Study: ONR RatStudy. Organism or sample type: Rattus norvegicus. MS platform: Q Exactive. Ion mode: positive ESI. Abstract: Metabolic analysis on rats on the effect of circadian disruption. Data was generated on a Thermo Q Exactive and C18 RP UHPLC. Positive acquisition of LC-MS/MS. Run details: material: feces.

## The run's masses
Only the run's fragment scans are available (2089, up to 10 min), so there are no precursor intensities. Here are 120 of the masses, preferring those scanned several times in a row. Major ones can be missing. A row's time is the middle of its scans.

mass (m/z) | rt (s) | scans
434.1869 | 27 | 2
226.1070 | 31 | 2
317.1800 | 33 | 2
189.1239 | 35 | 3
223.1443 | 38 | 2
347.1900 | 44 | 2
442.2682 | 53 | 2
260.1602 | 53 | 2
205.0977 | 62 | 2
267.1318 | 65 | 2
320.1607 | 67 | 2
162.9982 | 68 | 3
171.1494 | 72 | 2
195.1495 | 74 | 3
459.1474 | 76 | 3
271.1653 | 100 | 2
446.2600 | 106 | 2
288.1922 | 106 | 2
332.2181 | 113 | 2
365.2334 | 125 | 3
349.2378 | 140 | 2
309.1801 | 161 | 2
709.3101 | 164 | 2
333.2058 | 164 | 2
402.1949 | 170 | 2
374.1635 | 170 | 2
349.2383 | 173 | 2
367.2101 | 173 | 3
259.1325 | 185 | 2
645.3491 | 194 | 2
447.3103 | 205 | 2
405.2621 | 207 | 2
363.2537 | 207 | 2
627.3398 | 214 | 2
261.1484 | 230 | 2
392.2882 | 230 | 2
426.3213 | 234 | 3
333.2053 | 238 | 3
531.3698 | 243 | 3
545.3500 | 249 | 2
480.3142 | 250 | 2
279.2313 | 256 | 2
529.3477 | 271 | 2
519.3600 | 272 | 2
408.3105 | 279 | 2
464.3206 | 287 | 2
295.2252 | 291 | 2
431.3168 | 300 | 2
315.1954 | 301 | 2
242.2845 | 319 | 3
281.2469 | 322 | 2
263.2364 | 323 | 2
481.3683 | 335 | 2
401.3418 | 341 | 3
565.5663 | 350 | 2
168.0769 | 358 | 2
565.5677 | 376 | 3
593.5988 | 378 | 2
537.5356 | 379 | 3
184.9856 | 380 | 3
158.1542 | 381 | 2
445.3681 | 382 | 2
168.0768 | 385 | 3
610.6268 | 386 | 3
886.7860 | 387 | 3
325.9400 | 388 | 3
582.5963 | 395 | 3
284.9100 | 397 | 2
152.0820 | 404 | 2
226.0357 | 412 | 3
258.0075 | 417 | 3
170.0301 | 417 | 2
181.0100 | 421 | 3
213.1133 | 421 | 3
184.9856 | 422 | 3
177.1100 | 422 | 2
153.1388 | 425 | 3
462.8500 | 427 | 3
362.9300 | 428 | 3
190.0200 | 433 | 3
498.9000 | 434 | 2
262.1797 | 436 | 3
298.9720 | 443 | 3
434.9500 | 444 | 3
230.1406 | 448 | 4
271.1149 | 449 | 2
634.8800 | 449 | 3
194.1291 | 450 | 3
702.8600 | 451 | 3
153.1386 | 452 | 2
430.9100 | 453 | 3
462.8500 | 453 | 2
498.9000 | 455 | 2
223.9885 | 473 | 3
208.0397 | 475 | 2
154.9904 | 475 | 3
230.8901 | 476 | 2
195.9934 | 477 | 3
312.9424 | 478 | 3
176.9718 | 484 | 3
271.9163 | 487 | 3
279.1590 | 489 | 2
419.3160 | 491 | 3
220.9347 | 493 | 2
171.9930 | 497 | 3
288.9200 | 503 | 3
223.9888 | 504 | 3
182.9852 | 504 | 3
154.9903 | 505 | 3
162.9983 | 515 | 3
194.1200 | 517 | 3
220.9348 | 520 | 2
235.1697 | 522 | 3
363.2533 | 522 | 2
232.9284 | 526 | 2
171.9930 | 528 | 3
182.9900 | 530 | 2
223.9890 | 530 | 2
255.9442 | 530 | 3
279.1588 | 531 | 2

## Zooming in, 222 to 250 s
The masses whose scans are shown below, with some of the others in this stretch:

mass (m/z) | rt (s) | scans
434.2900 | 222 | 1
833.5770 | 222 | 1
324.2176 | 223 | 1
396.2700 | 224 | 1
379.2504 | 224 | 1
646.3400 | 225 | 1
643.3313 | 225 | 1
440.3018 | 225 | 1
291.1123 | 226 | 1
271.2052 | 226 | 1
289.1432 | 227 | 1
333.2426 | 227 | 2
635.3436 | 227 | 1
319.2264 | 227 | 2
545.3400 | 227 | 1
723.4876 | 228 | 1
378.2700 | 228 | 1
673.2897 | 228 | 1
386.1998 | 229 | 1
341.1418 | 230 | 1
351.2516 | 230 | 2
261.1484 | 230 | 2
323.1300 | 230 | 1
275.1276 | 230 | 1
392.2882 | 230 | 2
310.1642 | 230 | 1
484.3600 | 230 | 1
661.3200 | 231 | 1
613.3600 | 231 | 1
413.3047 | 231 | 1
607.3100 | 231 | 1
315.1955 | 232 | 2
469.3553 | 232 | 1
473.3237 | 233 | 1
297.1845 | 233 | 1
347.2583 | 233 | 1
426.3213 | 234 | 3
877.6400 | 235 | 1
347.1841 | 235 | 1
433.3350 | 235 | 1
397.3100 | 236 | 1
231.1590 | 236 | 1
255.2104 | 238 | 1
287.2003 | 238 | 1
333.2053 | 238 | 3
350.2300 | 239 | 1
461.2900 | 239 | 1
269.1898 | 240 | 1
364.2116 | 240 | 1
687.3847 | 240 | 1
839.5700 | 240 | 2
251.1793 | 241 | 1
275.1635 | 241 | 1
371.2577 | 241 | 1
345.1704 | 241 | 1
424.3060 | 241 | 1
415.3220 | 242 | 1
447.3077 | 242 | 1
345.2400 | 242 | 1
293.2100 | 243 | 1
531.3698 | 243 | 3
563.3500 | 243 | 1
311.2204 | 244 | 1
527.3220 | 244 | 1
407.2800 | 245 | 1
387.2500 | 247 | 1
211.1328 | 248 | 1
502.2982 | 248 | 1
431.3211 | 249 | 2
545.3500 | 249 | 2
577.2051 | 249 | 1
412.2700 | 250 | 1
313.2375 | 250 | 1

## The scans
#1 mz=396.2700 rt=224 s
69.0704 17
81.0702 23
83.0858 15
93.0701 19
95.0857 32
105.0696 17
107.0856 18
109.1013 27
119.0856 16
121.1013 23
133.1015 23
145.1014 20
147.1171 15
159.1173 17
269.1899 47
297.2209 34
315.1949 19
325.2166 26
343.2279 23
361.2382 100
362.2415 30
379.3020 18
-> Fragments with one fitting formula: 159.1173 C12H15+, 147.1171 C11H15+, 145.1014 C11H13+, 133.1015 C10H13+, 121.1013 C9H13+, 119.0856 C9H11+, 109.1013 C8H13+, 107.0856 C8H11+, 105.0696 C8H9+, 95.0857 C7H11+, 93.0701 C7H9+, 83.0858 C6H11+, 81.0702 C6H9+, 69.0704 C5H9+.

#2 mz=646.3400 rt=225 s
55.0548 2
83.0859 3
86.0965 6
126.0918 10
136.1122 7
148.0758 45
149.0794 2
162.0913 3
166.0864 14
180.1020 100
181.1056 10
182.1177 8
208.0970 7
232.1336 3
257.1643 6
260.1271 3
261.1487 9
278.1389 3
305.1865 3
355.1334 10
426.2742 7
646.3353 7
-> Fragments with one fitting formula: 136.1122 C9H14N+, 86.0965 C5H12N+.

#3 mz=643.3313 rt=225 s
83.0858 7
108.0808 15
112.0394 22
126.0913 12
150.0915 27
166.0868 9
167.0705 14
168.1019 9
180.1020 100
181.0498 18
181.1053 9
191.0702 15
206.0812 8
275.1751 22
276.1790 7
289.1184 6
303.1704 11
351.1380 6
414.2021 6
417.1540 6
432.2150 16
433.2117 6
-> Ion formula probably C33H47N4O9+. This ion alone may not settle the call. Confidence 0.51.
Peak assignments: 417.1540 C22H25O8+ | 414.2021 C22H28N3O5+ | 303.1704 C17H23N2O3+ | 289.1184 C15H17N2O4+ | 275.1751 C16H23N2O2+ | 206.0812 C11H12NO3+ | 191.0702 C11H11O3+ | 180.1020 C10H14NO2+ | 168.1019 C9H14NO2+ | 167.0705 C9H11O3+ | 166.0868 C9H12NO2+ | 150.0915 C9H12NO+ | 126.0913 C7H12NO+ | 112.0394 C5H6NO2+ | 108.0808 C7H10N+ | 83.0858 C6H11+

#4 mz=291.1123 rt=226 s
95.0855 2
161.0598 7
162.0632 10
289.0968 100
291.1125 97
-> Tentative formulas, best first: C10H19N4O4S+ 0.09.

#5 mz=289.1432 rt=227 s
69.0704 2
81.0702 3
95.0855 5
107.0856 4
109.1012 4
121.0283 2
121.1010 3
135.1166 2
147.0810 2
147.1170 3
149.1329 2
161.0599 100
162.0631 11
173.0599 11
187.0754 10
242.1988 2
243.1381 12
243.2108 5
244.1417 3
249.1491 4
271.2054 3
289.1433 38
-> [M+H]+ of C17H20O4; best candidate, uncertain: CC1(C(=O)O)CCCC2(C)c3ccc(O)cc3C(=O)CC12. Confidence 0.63. Class: Prenol lipids.
Peak assignments: 289.1433 C17H21O4+ precursor | 243.1381 C16H19O2+ | 187.0754 C12H11O2+ | 173.0599 C11H9O2+ | 161.0599 C10H9O2+ | 109.1012 C8H13+ | 107.0856 C8H11+ | 95.0855 C7H11+
Possible structures for C17H20O4 [M+H]+ (probability): CC1(C(=O)O)CCCC2(C)c3ccc(O)cc3C(=O)CC12 0.63 | CC1(C(=O)O)CCCC2(C)c3cc(O)ccc3C(=O)CC12 (in silico) 0.03 | other 0.34

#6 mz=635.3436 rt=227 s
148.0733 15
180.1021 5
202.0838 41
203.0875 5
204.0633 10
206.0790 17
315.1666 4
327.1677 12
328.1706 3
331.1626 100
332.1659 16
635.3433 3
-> Likely formula C33H48N4O7 ([M+Na]+, ion C33H48N4NaO7+). Confidence 0.84. Class: Tetrapyrroles and derivatives. This ion alone may not settle the call.
Peak assignments: 635.3433 C33H48N4NaO7+ precursor | 206.0790 C9H13NNaO3+ | 204.0633 C9H11NNaO3+ | 180.1021 C10H14NO2+ | 148.0733 C7H11NNaO+

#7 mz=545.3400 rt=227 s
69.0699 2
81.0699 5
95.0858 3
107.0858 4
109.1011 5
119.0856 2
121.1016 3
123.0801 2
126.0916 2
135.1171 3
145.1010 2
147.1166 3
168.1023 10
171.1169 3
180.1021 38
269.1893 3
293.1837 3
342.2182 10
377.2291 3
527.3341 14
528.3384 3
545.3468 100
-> Fragments with one fitting formula: 171.1169 C13H15+, 147.1166 C11H15+, 145.1010 C11H13+, 135.1171 C10H15+, 121.1016 C9H13+, 119.0856 C9H11+, 109.1011 C8H13+, 107.0858 C8H11+, 95.0858 C7H11+, 81.0699 C6H9+, 69.0699 C5H9+.

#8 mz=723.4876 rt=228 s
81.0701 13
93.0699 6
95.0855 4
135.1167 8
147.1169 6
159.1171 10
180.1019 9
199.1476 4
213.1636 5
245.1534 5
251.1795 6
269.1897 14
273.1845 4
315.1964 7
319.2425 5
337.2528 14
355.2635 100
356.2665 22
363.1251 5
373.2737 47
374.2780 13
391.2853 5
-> Fragments with one fitting formula: 159.1171 C12H15+, 147.1169 C11H15+, 135.1167 C10H15+, 93.0699 C7H9+, 81.0701 C6H9+.

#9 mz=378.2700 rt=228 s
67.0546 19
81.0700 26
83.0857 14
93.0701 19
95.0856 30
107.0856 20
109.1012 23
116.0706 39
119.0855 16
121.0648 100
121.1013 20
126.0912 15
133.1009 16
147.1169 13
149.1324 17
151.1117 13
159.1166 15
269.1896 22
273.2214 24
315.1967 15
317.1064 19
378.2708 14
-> Fragments with one fitting formula: 159.1166 C12H15+, 149.1324 C11H17+, 147.1169 C11H15+, 133.1009 C10H13+, 121.1013 C9H13+, 119.0855 C9H11+, 116.0706 C5H10NO2+, 109.1012 C8H13+, 107.0856 C8H11+, 95.0856 C7H11+, 93.0701 C7H9+, 83.0857 C6H11+, 81.0700 C6H9+, 67.0546 C5H7+.

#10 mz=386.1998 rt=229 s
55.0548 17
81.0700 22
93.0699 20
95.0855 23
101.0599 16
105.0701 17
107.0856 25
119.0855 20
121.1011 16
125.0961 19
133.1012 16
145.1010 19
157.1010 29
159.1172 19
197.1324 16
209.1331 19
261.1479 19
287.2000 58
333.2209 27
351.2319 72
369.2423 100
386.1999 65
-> Fragments with one fitting formula: 159.1172 C12H15+, 157.1010 C12H13+, 145.1010 C11H13+, 133.1012 C10H13+, 121.1011 C9H13+, 119.0855 C9H11+, 107.0856 C8H11+, 105.0701 C8H9+, 95.0855 C7H11+, 93.0699 C7H9+, 81.0700 C6H9+, 55.0548 C4H7+.

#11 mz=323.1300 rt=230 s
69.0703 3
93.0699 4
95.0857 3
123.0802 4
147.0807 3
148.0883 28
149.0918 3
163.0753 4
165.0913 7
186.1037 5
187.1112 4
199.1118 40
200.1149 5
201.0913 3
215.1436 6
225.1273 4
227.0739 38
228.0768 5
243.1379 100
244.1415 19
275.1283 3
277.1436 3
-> Tentative formulas, best first: C17H23O4S+ 0.11.

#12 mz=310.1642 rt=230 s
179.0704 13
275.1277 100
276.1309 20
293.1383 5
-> Ion formula probably C16H24NO5+. Confidence 0.60.
Peak assignments: 293.1383 C16H21O5+ | 275.1277 C16H19O4+ | 179.0704 C10H11O3+

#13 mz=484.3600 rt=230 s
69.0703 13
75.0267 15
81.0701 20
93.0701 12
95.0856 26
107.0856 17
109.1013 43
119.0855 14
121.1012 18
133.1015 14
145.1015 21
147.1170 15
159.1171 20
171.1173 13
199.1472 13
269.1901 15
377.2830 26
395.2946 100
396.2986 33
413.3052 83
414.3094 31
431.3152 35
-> Likely CC(CCCC(C)C1CCC2C3C(O)CC4CC(O)C(O)CC4(C)C3CC(O)C12C)C(=O)O or a close isomer (C27H46O6, [M+NH4]+). Confidence 0.77. Class: Steroids and steroid derivatives.
Peak assignments: 431.3152 C27H43O4+ | 413.3052 C27H41O3+ | 395.2946 C27H39O2+ | 199.1472 C15H19+ | 171.1173 C13H15+ | 159.1171 C12H15+ | 147.1170 C11H15+ | 145.1015 C11H13+ | 133.1015 C10H13+ | 121.1012 C9H13+ | 119.0855 C9H11+ | 109.1013 C8H13+ | 107.0856 C8H11+ | 95.0856 C7H11+ | 93.0701 C7H9+ | 81.0701 C6H9+ | 69.0703 C5H9+
Possible structures for C27H46O6 [M+NH4]+ (probability): CC(CCCC(C)C1CCC2C3C(O)CC4CC(O)C(O)CC4(C)C3CC(O)C12C)C(=O)O 0.12 | CC(CCCC(C)C1CCC2C3C(O)C(O)C4CC(O)CCC4(C)C3CC(O)C12C)C(=O)O 0.08 | other 0.80

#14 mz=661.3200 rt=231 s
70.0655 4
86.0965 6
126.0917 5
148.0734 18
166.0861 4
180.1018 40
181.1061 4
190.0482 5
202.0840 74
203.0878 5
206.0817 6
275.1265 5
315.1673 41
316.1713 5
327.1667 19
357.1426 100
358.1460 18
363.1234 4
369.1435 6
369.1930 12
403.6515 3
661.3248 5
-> Ion formula probably C34H46N4NaO8+. Confidence 0.70. Class: Tetrapyrroles and derivatives.
Peak assignments: 661.3248 C34H46N4NaO8+ precursor | 206.0817 C11H12NO3+ | 202.0840 C10H13NNaO2+ | 190.0482 C8H9NNaO3+ | 180.1018 C10H14NO2+ | 148.0734 C7H11NNaO+ | 126.0917 C7H12NO+ | 86.0965 C5H12N+

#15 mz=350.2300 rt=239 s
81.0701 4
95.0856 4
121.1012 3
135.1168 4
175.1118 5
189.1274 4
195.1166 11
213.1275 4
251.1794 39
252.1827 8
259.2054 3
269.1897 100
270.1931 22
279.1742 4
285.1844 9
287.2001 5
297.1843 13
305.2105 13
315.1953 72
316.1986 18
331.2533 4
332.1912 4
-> [M+NH4]+ of C20H28O4; a weak lead is CC(C)(O)c1ccc2c(c1)C(O)CC1C(C)(C(=O)O)CCCC21C or something close to it. Confidence 0.65.
Peak assignments: 315.1953 C20H27O3+ | 305.2105 C19H29O3+ | 297.1843 C20H25O2+ | 287.2001 C19H27O2+ | 285.1844 C19H25O2+ | 269.1897 C19H25O+ | 251.1794 C19H23+ | 175.1118 C12H15O+
Possible structures for C20H28O4 [M+NH4]+ (probability): CC(C)(O)c1ccc2c(c1)C(O)CC1C(C)(C(=O)O)CCCC21C 0.28 | CC(CO)c1ccc2c(c1)C(O)CC1C(C)(C(=O)O)CCCC21C 0.12 | 1beta,7beta-Dihydroxydehydroabietic acid, CC(C)c1ccc2c(c1)C(O)CC1C(C)(C(=O)O)CCC(O)C21C 0.05 | CC(C)(O)c1ccc2c(c1)CCC1C(C)(C(=O)O)CCC(O)C21C 0.03 | CC(O)(CO)c1ccc2c(c1)CCC1C(C)(C(=O)O)CCCC21C 0.03 | other 0.49

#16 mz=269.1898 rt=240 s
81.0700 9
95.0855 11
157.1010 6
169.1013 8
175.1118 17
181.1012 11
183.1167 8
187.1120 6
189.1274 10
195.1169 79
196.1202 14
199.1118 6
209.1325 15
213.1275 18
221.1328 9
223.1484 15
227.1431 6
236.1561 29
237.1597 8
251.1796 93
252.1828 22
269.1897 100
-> Ion formula C19H25O+; adduct and structure open. Confidence 1.00.
Peak assignments: 269.1897 C19H25O+ precursor | 251.1796 C19H23+ | 236.1561 C18H20+• | 227.1431 C16H19O+ | 223.1484 C17H19+ | 221.1328 C17H17+ | 213.1275 C15H17O+ | 209.1325 C16H17+ | 199.1118 C14H15O+ | 195.1169 C15H15+ | 189.1274 C13H17O+ | 187.1120 C13H15O+ | 183.1167 C14H15+ | 181.1012 C14H13+ | 175.1118 C12H15O+ | 169.1013 C13H13+ | 157.1010 C12H13+ | 95.0855 C7H11+ | 81.0700 C6H9+

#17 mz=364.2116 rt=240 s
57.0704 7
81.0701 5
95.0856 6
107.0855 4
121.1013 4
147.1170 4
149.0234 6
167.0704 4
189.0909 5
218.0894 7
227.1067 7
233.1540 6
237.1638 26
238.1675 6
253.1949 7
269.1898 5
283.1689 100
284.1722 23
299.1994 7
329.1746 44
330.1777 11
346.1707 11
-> Likely formula C20H26O5 ([M+NH4]+, ion C20H30NO5+). Confidence 0.95. Class: Prenol lipids.
Peak assignments: 329.1746 C20H25O4+ | 283.1689 C19H23O2+ | 269.1898 C19H25O+ | 253.1949 C19H25+ | 237.1638 C18H21+ | 233.1540 C15H21O2+ | 189.0909 C12H13O2+ | 167.0704 C9H11O3+ | 149.0234 C8H5O3+ | 147.1170 C11H15+ | 121.1013 C9H13+ | 107.0855 C8H11+ | 95.0856 C7H11+ | 81.0701 C6H9+ | 57.0704 C4H9+
Possible structures for C20H26O5 [M+NH4]+ (probability): CC(C(=O)O)c1ccc2c(c1)C(O)CC1C(C)(C(=O)O)CCCC21C (in silico) 0.08 | CC(CO)c1ccc2c(c1)C(=O)CC1C(C)(C(=O)O)CCC(O)C21C 0.05 | other 0.87

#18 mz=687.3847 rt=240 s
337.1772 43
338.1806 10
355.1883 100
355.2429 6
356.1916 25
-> Appears at about the same time as scan 15, and the two masses fit one molecule, C20H28O4, as [M+NH4]+ there and [2M+Na]+ here. The ion is then C40H56NaO8+.
Peak assignments: 355.2429 C27H31+ | 337.1772 C20H26NaO3+

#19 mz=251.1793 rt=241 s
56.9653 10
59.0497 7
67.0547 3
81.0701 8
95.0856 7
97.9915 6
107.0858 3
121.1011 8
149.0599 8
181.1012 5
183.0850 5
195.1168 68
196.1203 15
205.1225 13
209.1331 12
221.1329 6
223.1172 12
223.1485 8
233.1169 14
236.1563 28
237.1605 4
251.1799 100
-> Ion formula C19H23+; adduct and structure open. Confidence 0.95.
Peak assignments: 251.1799 C19H23+ precursor | 236.1563 C18H20+• | 223.1485 C17H19+ | 221.1329 C17H17+ | 209.1331 C16H17+ | 195.1168 C15H15+ | 181.1012 C14H13+ | 121.1011 C9H13+ | 107.0858 C8H11+ | 95.0856 C7H11+ | 81.0701 C6H9+ | 67.0547 C5H7+

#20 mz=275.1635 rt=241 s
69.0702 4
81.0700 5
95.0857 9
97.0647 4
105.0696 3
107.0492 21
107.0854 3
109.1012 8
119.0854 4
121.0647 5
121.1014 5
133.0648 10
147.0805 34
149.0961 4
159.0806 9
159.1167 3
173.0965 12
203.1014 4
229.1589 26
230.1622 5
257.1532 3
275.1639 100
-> Likely formula C17H22O3 ([M+H]+, ion C17H23O3+). Confidence 0.96. Class: Prenol lipids.
Peak assignments: 275.1639 C17H23O3+ precursor | 257.1532 C17H21O2+ | 229.1589 C16H21O+ | 173.0965 C12H13O+ | 159.1167 C12H15+ | 159.0806 C11H11O+ | 149.0961 C10H13O+ | 147.0805 C10H11O+ | 133.0648 C9H9O+ | 121.1014 C9H13+ | 121.0647 C8H9O+ | 119.0854 C9H11+ | 109.1012 C8H13+ | 107.0854 C8H11+ | 107.0492 C7H7O+ | 105.0696 C8H9+ | 97.0647 C6H9O+ | 95.0857 C7H11+ | 81.0700 C6H9+ | 69.0702 C5H9+
Possible structures for C17H22O3 [M+H]+ (probability): Podocarpic acid, CC1(C(=O)O)CCCC2(C)c3cc(O)ccc3CCC12 0.30 | CC1(C(=O)O)CCCC2(C)C3C=CC(=O)C=C3CCC12 (in silico) 0.03 | other 0.67

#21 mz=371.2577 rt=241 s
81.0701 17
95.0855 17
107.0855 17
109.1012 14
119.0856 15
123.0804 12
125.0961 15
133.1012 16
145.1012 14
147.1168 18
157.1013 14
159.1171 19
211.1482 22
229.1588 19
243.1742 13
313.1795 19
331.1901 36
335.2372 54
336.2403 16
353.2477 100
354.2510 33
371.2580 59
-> Ion formula C24H35O3+; adduct and structure open. Confidence 1.00. Class: Steroids and steroid derivatives. May be an in-source fragment.
Peak assignments: 371.2580 C24H35O3+ precursor | 353.2477 C24H33O2+ | 335.2372 C24H31O+ | 313.1795 C20H25O3+ | 243.1742 C17H23O+ | 229.1588 C16H21O+ | 211.1482 C16H19+ | 159.1171 C12H15+ | 157.1013 C12H13+ | 147.1168 C11H15+ | 145.1012 C11H13+ | 133.1012 C10H13+ | 125.0961 C8H13O+ | 123.0804 C8H11O+ | 119.0856 C9H11+ | 109.1012 C8H13+ | 107.0855 C8H11+ | 95.0855 C7H11+ | 81.0701 C6H9+

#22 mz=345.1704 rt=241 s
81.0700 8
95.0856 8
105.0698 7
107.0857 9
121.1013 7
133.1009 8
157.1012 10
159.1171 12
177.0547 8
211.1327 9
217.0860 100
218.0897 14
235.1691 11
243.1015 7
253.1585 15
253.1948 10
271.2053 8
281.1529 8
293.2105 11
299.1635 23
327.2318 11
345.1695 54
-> Likely formula C20H24O5 ([M+H]+, ion C20H25O5+). Confidence 0.91.
Peak assignments: 345.1695 C20H25O5+ precursor | 299.1635 C19H23O3+ | 281.1529 C19H21O2+ | 253.1585 C18H21O+ | 243.1015 C15H15O3+ | 217.0860 C13H13O3+ | 211.1327 C12H19O3+ | 177.0547 C10H9O3+ | 159.1171 C12H15+ | 157.1012 C12H13+ | 133.1009 C10H13+ | 121.1013 C9H13+ | 107.0857 C8H11+ | 105.0698 C8H9+ | 95.0856 C7H11+ | 81.0700 C6H9+

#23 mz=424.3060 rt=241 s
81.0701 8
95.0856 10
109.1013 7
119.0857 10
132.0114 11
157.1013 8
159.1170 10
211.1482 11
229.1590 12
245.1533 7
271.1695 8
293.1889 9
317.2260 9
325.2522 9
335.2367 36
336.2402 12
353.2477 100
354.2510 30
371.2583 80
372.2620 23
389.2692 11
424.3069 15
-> Likely 3-Dehydrocholic acid, CC(CCC(=O)O)C1CCC2C3C(O)CC4CC(=O)CCC4(C)C3CC(O)C12C or a close isomer (C24H38O5, [M+NH4]+). Confidence 0.85. Class: Steroids and steroid derivatives.
Peak assignments: 424.3069 C24H42NO5+ precursor | 389.2692 C24H37O4+ | 371.2583 C24H35O3+ | 353.2477 C24H33O2+ | 335.2367 C24H31O+ | 325.2522 C23H33O+ | 293.1889 C21H25O+ | 229.1590 C16H21O+ | 211.1482 C16H19+ | 159.1170 C12H15+ | 157.1013 C12H13+ | 119.0857 C9H11+ | 109.1013 C8H13+ | 95.0856 C7H11+ | 81.0701 C6H9+
Possible structures for C24H38O5 [M+NH4]+ (probability): 3-Dehydrocholic acid, CC(CCC(=O)O)C1CCC2C3C(O)CC4CC(=O)CCC4(C)C3CC(O)C12C 0.38 | other 0.62

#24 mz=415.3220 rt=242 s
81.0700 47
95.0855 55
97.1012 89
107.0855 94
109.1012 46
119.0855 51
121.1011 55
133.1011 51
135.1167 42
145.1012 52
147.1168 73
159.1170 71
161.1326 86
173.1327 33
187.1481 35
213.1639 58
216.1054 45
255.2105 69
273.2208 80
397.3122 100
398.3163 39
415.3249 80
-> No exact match. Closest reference: cholestan-6-oxo-3,5-diol (LMST01010126), CC(C)CCCC(C)C1CCC2C3CC(=O)C4(O)CC(O)CCC4(C)C3CCC12C ([M+H-H2O]+ 401.3414), shifted by +13.9793 (+O -H2). Ion formula C27H43O3+. The formula is firmer than the structure.
Peak assignments: 415.3249 C27H43O3+ precursor | 397.3122 C27H41O2+ | 213.1639 C16H21+ | 187.1481 C14H19+ | 173.1327 C13H17+ | 161.1326 C12H17+ | 159.1170 C12H15+ | 147.1168 C11H15+ | 145.1012 C11H13+ | 135.1167 C10H15+ | 133.1011 C10H13+ | 121.1011 C9H13+ | 119.0855 C9H11+ | 109.1012 C8H13+ | 107.0855 C8H11+ | 97.1012 C7H13+ | 95.0855 C7H11+ | 81.0700 C6H9+

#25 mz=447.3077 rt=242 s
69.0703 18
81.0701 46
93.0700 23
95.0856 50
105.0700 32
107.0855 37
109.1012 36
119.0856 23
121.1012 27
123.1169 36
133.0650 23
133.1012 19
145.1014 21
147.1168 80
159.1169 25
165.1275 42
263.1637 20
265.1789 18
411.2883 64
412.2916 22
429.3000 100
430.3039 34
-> Ion formula C27H43O5+; adduct and structure open. Confidence 0.93.
Peak assignments: 429.3000 C27H41O4+ | 411.2883 C27H39O3+ | 265.1789 C16H25O3+ | 263.1637 C16H23O3+ | 165.1275 C11H17O+ | 159.1169 C12H15+ | 147.1168 C11H15+ | 145.1014 C11H13+ | 133.1012 C10H13+ | 133.0650 C9H9O+ | 123.1169 C9H15+ | 121.1012 C9H13+ | 119.0856 C9H11+ | 109.1012 C8H13+ | 107.0855 C8H11+ | 105.0700 C8H9+ | 95.0856 C7H11+ | 93.0700 C7H9+ | 81.0701 C6H9+ | 69.0703 C5H9+

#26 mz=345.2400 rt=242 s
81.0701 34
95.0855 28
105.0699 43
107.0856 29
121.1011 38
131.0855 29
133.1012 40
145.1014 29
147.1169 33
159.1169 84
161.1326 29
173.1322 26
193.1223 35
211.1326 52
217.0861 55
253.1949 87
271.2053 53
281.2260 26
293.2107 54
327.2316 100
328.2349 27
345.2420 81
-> Ion formula C22H33O3+; adduct and structure open. Confidence 1.00.
Peak assignments: 345.2420 C22H33O3+ precursor | 327.2316 C22H31O2+ | 293.2107 C18H29O3+ | 281.2260 C21H29+ | 271.2053 C19H27O+ | 253.1949 C19H25+ | 217.0861 C13H13O3+ | 211.1326 C12H19O3+ | 193.1223 C12H17O2+ | 173.1322 C13H17+ | 161.1326 C12H17+ | 159.1169 C12H15+ | 147.1169 C11H15+ | 145.1014 C11H13+ | 133.1012 C10H13+ | 131.0855 C10H11+ | 121.1011 C9H13+ | 107.0856 C8H11+ | 105.0699 C8H9+ | 95.0855 C7H11+ | 81.0701 C6H9+
Possible structures (probability): Dinorhyocholic acid, CC(C(=O)O)C1CCC2C3C(O)C(O)C4CC(O)CCC4(C)C3CCC12C as [M+H-2H2O]+ 0.17 | CC1C(=O)OC2CC3C4CCC5CC6OC6CC5(C)C4CCC3(C)C21 as [M+H]+ 0.09 | CC1C(=O)OC2CC3C4CCC5CC(O)C(O)CC5(C)C4CCC3(C)C21 as [M+H-H2O]+ 0.07 | CC(C(=O)O)C1CCC2C3CC(=O)C45CC4CCC5(C)C3CCC12C as [M+H]+ 0.04 | CC1C(=O)OC2CC3C4CCC5CC(=O)CCC5(C)C4CCC3(C)C21 as [M+H]+ 0.04 | other 0.59

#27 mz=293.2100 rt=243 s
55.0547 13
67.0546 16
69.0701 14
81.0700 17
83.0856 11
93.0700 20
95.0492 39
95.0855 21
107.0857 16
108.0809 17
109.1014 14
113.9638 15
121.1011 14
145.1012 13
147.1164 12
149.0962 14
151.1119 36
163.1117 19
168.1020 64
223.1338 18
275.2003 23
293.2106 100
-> Ion formula C18H29O3+; adduct and structure open. Confidence 1.00. Class: Fatty Acyls.
Peak assignments: 293.2106 C18H29O3+ precursor | 275.2003 C18H27O2+ | 223.1338 C13H19O3+ | 163.1117 C11H15O+ | 151.1119 C10H15O+ | 149.0962 C10H13O+ | 147.1164 C11H15+ | 145.1012 C11H13+ | 121.1011 C9H13+ | 109.1014 C8H13+ | 107.0857 C8H11+ | 95.0855 C7H11+ | 95.0492 C6H7O+ | 93.0700 C7H9+ | 83.0856 C6H11+ | 81.0700 C6H9+ | 69.0701 C5H9+ | 67.0546 C5H7+ | 55.0547 C4H7+

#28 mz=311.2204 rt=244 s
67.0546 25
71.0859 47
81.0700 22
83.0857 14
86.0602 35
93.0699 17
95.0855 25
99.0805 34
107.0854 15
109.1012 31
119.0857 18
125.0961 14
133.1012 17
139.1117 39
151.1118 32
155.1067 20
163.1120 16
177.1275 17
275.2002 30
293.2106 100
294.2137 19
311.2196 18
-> Ion formula C18H31O4+; adduct and structure open. Confidence 1.00.
Peak assignments: 311.2196 C18H31O4+ precursor | 293.2106 C18H29O3+ | 275.2002 C18H27O2+ | 177.1275 C12H17O+ | 163.1120 C11H15O+ | 155.1067 C9H15O2+ | 151.1118 C10H15O+ | 139.1117 C9H15O+ | 133.1012 C10H13+ | 125.0961 C8H13O+ | 119.0857 C9H11+ | 109.1012 C8H13+ | 107.0854 C8H11+ | 99.0805 C6H11O+ | 95.0855 C7H11+ | 93.0699 C7H9+ | 83.0857 C6H11+ | 81.0700 C6H9+ | 71.0859 C5H11+ | 67.0546 C5H7+

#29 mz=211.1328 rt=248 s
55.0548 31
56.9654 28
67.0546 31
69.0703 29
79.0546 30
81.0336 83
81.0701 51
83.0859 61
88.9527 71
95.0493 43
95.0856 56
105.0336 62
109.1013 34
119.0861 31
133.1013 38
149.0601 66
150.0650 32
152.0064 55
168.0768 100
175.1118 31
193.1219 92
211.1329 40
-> Likely formula C12H18O3 ([M+H]+, ion C12H19O3+). Confidence 0.91.
Peak assignments: 211.1329 C12H19O3+ precursor | 193.1219 C12H17O2+ | 175.1118 C12H15O+ | 149.0601 C9H9O2+ | 133.1013 C10H13+ | 119.0861 C9H11+ | 109.1013 C8H13+ | 105.0336 C7H5O+ | 95.0856 C7H11+ | 95.0493 C6H7O+ | 83.0859 C6H11+ | 81.0701 C6H9+ | 81.0336 C5H5O+ | 79.0546 C6H7+ | 69.0703 C5H9+ | 67.0546 C5H7+ | 55.0548 C4H7+
Possible structures for C12H18O3 [M+H]+ (probability): 2-furan-octanoic acid, O=C(O)CCCCCCCc1ccco1 0.41 | 7-(2-oxocyclopent-3-en-1-yl)heptanoic acid, O=C(O)CCCCCCC1CC=CC1=O 0.04 | other 0.55

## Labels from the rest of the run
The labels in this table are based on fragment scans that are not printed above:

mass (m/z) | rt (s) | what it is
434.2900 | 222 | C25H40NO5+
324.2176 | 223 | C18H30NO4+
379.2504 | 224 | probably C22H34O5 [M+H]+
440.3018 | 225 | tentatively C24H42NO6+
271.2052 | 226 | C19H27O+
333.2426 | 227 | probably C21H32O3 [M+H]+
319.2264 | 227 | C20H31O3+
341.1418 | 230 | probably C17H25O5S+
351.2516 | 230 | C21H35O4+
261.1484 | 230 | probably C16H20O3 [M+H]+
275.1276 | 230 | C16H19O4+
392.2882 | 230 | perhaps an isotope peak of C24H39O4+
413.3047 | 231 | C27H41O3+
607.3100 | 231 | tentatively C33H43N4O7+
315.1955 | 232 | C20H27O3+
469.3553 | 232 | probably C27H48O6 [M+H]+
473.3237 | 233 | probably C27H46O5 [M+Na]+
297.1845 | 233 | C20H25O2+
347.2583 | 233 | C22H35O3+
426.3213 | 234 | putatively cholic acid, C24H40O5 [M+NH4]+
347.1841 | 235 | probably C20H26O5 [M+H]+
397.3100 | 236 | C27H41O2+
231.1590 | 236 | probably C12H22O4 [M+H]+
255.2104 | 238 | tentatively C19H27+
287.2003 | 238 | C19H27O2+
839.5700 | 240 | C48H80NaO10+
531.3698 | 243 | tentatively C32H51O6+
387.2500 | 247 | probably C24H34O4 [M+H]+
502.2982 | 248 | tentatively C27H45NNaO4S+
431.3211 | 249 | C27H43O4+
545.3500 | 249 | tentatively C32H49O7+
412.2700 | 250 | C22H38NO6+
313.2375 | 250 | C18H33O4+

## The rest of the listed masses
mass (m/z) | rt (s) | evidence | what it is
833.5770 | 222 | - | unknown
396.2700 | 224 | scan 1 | unknown
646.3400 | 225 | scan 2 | unknown
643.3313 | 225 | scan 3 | tentatively C33H47N4O9+
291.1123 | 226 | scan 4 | unknown
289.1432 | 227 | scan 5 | tentatively CC1(C(=O)O)CCCC2(C)c3ccc(O)cc3C(=O)CC12, C17H20O4 [M+H]+
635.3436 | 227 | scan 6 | probably C33H48N4O7 [M+Na]+
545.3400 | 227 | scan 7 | unknown
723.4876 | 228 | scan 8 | unknown
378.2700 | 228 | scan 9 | unknown
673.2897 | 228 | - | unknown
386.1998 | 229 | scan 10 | unknown
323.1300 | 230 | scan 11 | unknown
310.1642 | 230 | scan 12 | tentatively C16H24NO5+
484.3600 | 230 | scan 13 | likely CC(CCCC(C)C1CCC2C3C(O)CC4CC(O)C(O)CC4(C)C3CC(O)C12C)C(=O)O or an isomer, C27H46O6 [M+NH4]+
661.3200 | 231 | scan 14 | tentatively C34H46N4NaO8+
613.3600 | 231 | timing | probably [M+H]+ of the molecule that gives 635.3436 (C33H48N4O7)
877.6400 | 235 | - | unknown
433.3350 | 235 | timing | probably [M+H-2H2O]+ of the molecule that gives 469.3553 (C27H48O6)
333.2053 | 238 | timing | probably [M+H]+ of the molecule that gives 350.2300 (C20H28O4)
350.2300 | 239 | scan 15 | tentatively CC(C)(O)c1ccc2c(c1)C(O)CC1C(C)(C(=O)O)CCCC21C or an isomer, C20H28O4 [M+NH4]+
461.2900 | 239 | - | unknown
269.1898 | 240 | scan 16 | C19H25O+
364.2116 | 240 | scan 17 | probably C20H26O5 [M+NH4]+
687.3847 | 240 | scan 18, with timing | probably [2M+Na]+ of the molecule that gives 350.2300 (C20H28O4)
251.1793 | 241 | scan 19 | C19H23+
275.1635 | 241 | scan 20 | probably C17H22O3 [M+H]+
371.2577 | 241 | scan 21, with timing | probably [M+H-2H2O]+ of the molecule that gives 424.3060 (likely 3-Dehydrocholic acid or an isomer)
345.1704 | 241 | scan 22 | probably C20H24O5 [M+H]+
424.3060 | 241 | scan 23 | likely 3-Dehydrocholic acid or an isomer, C24H38O5 [M+NH4]+
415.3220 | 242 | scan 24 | C27H43O3+
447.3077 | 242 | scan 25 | C27H43O5+
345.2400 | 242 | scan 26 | C22H33O3+
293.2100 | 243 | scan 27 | C18H29O3+
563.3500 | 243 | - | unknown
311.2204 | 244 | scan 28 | C18H31O4+
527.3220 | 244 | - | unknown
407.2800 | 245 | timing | probably [M+H]+ of the molecule that gives 424.3060 (likely 3-Dehydrocholic acid or an isomer)
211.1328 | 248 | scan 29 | probably C12H18O3 [M+H]+
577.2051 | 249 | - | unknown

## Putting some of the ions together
- At 227 s, 2 masses probably come from one molecule, C33H48N4O7: 635.3436 [M+Na]+ and 613.3600 [M+H]+.
- At 232 s, 2 masses probably come from one molecule, C27H48O6: 469.3553 [M+H]+ and 433.3350 [M+H-2H2O]+.
- At 239 s, 3 masses probably come from one molecule, tentatively CC(C)(O)c1ccc2c(c1)C(O)CC1C(C)(C(=O)O)CCCC21C or an isomer (C20H28O4): 350.2300 [M+NH4]+, 333.2053 [M+H]+ and 687.3847 [2M+Na]+.
- At 241 s, 3 masses probably come from one molecule, likely 3-Dehydrocholic acid or an isomer (C24H38O5): 424.3060 [M+NH4]+, 407.2800 [M+H]+ and 371.2577 [M+H-2H2O]+.